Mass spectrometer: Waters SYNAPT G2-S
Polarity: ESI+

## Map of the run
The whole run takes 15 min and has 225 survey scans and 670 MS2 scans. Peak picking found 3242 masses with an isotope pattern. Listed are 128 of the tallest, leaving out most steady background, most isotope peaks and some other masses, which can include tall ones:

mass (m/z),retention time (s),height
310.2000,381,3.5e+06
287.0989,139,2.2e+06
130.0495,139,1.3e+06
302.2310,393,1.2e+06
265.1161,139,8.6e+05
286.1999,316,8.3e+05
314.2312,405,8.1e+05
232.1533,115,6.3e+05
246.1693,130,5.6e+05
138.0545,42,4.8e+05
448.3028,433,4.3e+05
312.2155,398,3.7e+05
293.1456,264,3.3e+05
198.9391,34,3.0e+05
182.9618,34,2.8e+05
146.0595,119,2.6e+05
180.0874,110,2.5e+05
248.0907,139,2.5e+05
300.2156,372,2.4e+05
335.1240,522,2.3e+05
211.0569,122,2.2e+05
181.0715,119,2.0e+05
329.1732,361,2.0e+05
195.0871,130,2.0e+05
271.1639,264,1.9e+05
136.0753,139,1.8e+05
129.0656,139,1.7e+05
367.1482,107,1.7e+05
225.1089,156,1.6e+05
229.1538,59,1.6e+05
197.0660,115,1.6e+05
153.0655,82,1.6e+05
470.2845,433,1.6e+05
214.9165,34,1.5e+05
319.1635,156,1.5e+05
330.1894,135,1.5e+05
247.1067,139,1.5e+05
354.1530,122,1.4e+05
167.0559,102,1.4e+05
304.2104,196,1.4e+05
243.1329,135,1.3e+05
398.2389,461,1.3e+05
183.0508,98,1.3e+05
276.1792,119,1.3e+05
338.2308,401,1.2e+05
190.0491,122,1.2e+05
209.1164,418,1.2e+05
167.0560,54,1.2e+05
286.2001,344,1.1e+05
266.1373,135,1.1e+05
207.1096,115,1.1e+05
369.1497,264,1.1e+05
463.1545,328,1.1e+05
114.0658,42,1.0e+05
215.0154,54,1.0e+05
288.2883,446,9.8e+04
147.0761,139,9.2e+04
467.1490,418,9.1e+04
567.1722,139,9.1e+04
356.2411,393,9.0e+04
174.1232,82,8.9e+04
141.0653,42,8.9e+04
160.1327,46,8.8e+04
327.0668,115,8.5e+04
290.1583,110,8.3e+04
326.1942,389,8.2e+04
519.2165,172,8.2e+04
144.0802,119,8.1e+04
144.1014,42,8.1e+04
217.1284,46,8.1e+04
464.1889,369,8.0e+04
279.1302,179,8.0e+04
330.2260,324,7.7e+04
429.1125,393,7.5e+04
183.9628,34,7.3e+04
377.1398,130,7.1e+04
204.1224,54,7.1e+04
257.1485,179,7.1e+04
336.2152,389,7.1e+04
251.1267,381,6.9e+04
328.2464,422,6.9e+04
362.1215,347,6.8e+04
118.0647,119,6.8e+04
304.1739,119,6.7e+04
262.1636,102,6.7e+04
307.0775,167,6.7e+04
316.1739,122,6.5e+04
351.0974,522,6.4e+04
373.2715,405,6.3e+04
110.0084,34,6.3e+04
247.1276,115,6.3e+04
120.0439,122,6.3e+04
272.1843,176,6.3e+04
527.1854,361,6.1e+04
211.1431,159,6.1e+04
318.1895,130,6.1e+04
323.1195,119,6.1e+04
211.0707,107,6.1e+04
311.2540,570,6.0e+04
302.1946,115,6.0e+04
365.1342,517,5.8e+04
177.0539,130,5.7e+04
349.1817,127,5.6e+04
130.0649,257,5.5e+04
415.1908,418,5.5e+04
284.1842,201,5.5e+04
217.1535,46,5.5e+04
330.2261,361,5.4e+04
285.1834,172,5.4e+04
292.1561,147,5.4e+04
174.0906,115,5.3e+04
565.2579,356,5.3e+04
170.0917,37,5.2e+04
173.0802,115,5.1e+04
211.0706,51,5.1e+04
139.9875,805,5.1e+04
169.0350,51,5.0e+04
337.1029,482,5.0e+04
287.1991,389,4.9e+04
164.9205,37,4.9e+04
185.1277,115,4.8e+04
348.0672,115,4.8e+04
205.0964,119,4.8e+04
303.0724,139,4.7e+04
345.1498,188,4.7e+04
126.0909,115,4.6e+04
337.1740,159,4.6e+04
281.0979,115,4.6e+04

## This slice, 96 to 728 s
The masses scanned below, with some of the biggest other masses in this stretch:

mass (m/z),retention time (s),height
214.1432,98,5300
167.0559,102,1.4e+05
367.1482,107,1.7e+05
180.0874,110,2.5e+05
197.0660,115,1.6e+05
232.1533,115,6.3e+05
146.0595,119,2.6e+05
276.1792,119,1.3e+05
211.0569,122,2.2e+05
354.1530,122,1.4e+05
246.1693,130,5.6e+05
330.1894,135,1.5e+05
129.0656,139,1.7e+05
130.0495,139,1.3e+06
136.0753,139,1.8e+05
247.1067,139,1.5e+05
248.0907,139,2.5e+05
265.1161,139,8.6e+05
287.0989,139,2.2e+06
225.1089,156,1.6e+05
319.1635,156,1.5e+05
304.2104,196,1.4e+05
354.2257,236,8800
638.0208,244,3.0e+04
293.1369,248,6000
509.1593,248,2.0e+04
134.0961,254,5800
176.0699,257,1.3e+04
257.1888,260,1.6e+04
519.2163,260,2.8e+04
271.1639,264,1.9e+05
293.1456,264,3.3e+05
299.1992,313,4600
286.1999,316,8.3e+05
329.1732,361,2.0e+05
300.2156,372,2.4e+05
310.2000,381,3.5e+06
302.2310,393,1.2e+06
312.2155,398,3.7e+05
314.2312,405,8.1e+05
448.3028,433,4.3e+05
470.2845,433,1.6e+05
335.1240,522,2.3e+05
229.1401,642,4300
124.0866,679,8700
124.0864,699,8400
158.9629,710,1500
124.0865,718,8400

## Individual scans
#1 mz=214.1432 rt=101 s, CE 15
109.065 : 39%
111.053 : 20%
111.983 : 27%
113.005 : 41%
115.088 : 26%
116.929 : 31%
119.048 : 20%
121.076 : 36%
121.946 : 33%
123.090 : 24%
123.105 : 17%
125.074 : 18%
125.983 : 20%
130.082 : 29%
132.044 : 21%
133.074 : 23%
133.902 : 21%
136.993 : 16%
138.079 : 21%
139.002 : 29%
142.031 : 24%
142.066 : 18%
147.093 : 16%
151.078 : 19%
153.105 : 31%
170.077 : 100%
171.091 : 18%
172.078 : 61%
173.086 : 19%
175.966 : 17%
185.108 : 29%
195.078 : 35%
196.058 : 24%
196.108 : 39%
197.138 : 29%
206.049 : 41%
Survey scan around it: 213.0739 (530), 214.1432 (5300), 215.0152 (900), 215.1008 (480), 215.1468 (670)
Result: Tentative composition C11H20NO3+. A better scan would help confirm this. Some main peaks are unassigned, so the spectrum may be mixed.

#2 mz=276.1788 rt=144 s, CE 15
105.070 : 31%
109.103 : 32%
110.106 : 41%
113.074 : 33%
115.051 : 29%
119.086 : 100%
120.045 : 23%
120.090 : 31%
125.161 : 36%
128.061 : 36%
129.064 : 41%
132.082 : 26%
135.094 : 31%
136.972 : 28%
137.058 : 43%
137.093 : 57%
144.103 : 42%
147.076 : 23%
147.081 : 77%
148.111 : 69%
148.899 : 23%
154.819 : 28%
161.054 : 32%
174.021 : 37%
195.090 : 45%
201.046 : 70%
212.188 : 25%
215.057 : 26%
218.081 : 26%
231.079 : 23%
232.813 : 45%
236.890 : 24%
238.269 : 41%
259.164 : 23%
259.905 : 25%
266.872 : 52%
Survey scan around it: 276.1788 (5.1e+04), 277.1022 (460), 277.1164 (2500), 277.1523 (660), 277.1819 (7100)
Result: Tentative composition C13H26NO5+. A better scan would help confirm this. Some main peaks are unassigned, so the spectrum may be mixed.

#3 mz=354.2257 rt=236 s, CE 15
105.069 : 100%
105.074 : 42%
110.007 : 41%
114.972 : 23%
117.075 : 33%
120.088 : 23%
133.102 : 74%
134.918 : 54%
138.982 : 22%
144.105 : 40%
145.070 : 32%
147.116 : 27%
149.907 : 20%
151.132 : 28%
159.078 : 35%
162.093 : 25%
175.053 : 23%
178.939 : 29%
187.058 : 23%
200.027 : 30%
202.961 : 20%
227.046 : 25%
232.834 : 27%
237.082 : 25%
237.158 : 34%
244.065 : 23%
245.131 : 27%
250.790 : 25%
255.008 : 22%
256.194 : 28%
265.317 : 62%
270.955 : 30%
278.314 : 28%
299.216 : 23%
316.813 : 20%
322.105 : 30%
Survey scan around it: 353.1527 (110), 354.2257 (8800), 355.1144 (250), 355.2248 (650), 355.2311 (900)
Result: Tentative composition C19H32NO5+. A better scan would help confirm this. Some main peaks are unassigned, so the spectrum may be mixed.

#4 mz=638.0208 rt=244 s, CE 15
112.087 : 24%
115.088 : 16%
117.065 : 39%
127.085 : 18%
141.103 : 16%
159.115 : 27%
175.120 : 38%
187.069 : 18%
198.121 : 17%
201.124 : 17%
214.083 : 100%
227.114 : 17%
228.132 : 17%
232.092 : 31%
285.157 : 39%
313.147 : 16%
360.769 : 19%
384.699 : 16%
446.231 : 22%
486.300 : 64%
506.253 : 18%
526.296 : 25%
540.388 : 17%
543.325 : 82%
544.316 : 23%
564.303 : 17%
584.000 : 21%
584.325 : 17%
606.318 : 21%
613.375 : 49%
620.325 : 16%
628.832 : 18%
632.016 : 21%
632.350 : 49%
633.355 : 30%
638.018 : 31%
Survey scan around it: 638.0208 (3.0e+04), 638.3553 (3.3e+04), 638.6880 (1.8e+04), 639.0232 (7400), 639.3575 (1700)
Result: Small ions: 141.103 C7H13N2O+, 117.065 C4H9N2O2+. No formula scored well. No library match. The spectrum may be mixed.

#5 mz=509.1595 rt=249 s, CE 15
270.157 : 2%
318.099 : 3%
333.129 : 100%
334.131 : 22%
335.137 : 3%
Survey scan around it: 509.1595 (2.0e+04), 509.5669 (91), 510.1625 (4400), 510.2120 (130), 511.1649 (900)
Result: Tentative composition C22H30NaO12+. A better scan would help confirm this.
Assigned peaks:
333.129: C16H22NaO6+

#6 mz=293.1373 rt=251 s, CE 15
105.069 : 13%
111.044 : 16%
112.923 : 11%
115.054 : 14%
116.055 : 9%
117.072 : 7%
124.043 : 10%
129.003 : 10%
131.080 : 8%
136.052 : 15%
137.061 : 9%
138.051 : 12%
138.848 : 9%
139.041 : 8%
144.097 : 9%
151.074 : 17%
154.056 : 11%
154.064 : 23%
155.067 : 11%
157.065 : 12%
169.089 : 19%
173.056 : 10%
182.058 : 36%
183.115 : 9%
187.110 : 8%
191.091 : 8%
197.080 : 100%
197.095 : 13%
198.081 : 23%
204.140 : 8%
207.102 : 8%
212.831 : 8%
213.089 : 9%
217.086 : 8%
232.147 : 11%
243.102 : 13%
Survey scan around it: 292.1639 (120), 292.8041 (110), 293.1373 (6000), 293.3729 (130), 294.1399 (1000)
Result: Tentative composition C16H21O5+. A better scan would help confirm this.
Assigned peaks:
243.102: C15H15O3+
217.086: C13H13O3+ (C3H8O2 lost)
207.102: C12H15O3+ (C4H6O2 lost)
197.095: C14H13O+
197.080: C10H13O4+ (C6H8O lost)
191.091: C8H15O5+
157.065: C11H9O+
137.061: C8H9O2+
115.054: C9H7+
111.044: C6H7O2+
105.069: C8H9+

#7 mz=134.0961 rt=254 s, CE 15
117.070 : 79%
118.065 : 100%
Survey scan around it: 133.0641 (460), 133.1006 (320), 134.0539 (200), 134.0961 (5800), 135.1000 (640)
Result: Ion formula C9H12N+; adduct and structure open. A better scan would help confirm this.
Candidates for C9H11N [M+H]+, with the chance of each:
2-Methylindoline, CC1Cc2ccccc2N1: 0.38
6-methyl-4-methylidenecyclohepta-2,5-dien-1-imine, C=C1C=CC(=N)CC(C)=C1: 0.03
not listed: 0.59
Assigned peaks:
118.065: C8H8N+ (CH4 lost)
117.070: C9H9+ (NH3 lost)

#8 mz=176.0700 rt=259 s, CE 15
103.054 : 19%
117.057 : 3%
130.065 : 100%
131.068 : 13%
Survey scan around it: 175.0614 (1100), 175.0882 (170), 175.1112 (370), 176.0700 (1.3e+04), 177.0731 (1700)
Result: [M+H]+ of C10H9NO2; best candidate, uncertain: Indole-3-acetic acid, O=C(O)Cc1c[nH]c2ccccc12.
Candidates for C10H9NO2 [M+H]+, with the chance of each:
Indole-3-acetic acid, O=C(O)Cc1c[nH]c2ccccc12: 0.56
not listed: 0.44
Assigned peaks:
130.065: C9H8N+ (CH2O2 lost)
103.054: C8H7+ (C2H3NO2 lost)

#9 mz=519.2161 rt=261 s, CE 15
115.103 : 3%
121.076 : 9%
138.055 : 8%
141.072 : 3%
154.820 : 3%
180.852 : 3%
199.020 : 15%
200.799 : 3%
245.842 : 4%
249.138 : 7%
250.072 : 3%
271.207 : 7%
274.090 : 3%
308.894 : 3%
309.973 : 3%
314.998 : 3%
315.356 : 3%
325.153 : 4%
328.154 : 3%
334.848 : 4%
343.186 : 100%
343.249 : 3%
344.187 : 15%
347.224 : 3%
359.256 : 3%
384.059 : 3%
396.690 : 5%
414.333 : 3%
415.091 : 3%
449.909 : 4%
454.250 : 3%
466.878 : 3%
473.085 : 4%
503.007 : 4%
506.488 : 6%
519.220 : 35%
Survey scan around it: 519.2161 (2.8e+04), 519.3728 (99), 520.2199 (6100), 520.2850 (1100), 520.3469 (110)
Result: Ion C25H36NaO10+, likely [M+Na]+ of C25H36O10; structure open. A better scan would help confirm this.
Assigned peaks:
519.220: precursor
343.186: C19H28NaO4+
271.207: C19H27O+
199.020: C6H8NaO6+

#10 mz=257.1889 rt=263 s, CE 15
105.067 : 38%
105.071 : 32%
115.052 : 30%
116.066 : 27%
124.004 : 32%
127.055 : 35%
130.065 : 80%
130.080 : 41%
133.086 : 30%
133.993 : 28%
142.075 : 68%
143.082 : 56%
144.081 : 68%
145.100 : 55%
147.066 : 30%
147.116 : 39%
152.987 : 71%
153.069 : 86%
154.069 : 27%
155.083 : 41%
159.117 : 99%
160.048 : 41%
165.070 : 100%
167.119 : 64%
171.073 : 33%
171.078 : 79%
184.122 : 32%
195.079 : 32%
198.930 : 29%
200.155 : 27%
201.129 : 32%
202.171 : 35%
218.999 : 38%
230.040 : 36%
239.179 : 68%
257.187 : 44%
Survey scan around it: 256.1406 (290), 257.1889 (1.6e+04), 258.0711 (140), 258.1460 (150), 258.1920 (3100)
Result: Tentative composition C18H25O+. A better scan would help confirm this. Some main peaks are unassigned, so the spectrum may be mixed.

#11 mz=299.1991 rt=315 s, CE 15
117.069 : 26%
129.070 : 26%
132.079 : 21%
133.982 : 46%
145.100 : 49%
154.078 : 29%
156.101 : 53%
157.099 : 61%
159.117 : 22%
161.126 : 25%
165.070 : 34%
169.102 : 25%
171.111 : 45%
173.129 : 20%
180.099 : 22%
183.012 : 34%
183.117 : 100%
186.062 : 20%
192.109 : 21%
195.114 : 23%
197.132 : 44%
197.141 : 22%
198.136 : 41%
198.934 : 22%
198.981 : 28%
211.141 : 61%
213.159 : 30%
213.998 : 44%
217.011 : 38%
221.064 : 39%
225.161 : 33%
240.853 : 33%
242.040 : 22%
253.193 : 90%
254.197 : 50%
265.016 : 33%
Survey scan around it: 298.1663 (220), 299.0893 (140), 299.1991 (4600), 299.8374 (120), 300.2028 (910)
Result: Ion formula C20H27O2+; adduct and structure open. A better scan would help confirm this. Some main peaks are unassigned, so the spectrum may be mixed.

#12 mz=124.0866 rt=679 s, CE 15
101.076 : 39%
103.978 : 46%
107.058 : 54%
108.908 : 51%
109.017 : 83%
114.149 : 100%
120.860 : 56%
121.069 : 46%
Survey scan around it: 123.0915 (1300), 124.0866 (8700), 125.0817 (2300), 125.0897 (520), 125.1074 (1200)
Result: Tentative composition C6H10N3+. Some main peaks are unassigned, so the spectrum may be mixed.

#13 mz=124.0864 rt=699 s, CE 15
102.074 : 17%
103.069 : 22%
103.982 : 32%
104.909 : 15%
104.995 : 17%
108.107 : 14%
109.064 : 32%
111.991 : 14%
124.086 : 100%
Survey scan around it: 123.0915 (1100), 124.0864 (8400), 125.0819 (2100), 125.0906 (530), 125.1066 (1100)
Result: Tentative composition C6H10N3+. A better scan would help confirm this.

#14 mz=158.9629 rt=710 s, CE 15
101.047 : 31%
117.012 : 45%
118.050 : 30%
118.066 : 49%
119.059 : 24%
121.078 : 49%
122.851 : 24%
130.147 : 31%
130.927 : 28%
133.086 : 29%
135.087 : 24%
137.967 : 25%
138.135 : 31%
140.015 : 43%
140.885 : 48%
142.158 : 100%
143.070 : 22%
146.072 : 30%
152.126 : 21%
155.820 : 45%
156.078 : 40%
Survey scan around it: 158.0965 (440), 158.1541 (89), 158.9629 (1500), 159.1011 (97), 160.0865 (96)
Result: No formula scored well. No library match.

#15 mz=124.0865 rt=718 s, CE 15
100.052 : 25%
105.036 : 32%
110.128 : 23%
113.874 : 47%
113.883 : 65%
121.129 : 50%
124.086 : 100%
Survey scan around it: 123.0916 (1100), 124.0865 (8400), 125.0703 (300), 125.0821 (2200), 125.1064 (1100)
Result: Tentative composition C6H10N3+. A better scan would help confirm this. Some main peaks are unassigned, so the spectrum may be mixed.

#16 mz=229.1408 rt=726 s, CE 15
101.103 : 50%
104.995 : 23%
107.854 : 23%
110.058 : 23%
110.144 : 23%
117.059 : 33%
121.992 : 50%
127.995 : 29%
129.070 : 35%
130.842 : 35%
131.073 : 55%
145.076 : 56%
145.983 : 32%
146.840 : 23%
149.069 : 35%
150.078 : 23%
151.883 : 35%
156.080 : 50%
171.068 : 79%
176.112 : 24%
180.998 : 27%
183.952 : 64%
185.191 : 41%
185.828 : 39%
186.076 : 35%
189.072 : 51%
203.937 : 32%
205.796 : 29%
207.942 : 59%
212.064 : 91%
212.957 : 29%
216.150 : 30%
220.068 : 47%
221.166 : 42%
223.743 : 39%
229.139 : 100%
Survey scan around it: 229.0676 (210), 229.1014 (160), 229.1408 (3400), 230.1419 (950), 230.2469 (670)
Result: No formula scored well. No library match.

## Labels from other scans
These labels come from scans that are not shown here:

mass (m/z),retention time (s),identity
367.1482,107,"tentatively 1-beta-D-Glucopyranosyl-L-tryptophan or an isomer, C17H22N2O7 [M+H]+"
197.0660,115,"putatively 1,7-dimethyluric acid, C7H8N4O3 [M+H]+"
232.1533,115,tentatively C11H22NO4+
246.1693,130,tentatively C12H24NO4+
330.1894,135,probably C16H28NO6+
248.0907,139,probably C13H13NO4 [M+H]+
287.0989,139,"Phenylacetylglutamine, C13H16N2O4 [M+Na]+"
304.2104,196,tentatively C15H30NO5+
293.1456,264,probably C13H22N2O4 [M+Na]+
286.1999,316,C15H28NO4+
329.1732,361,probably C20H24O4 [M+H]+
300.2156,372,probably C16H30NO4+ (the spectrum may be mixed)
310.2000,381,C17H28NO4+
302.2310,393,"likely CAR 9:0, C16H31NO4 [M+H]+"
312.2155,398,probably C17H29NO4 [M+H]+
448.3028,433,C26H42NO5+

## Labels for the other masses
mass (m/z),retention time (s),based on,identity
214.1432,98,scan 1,tentatively C11H20NO3+ (the spectrum may be mixed)
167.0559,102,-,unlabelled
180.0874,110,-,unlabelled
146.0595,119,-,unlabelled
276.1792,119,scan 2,tentatively C13H26NO5+ (the spectrum may be mixed)
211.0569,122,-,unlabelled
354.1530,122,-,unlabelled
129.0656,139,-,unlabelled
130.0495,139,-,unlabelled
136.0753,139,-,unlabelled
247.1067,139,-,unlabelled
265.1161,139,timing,probably [M+H]+ of the molecule that gives 287.0989 (Phenylacetylglutamine)
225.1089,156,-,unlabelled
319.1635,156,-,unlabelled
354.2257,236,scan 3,tentatively C19H32NO5+ (the spectrum may be mixed)
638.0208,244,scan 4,unlabelled
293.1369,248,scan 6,tentatively C16H21O5+
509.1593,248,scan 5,tentatively C22H30NaO12+
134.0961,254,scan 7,probably C9H12N+
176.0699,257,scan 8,"tentatively Indole-3-acetic acid, C10H9NO2 [M+H]+"
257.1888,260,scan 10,tentatively C18H25O+ (the spectrum may be mixed)
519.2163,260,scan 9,probably C25H36O10 [M+Na]+
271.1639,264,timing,probably [M+H]+ of the molecule that gives 293.1456 (C13H22N2O4)
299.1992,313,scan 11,probably C20H27O2+ (the spectrum may be mixed)
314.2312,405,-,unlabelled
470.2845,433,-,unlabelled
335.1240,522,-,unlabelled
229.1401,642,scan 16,unlabelled
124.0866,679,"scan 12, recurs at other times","tentatively C6H10N3+ (the spectrum may be mixed) (perhaps background, or a peak's tail)"
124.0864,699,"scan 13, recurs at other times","tentatively C6H10N3+ (perhaps background, or a peak's tail)"
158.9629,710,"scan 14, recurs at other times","unlabelled (perhaps background, or a peak's tail)"
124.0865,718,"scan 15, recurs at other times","tentatively C6H10N3+ (the spectrum may be mixed) (perhaps background, or a peak's tail)"

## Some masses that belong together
- At 139 s, 2 masses probably come from one molecule, Phenylacetylglutamine (C13H16N2O4): 287.0989 [M+Na]+ and 265.1161 [M+H]+.
- At 264 s, 2 masses probably come from one molecule, C13H22N2O4: 293.1456 [M+Na]+ and 271.1639 [M+H]+.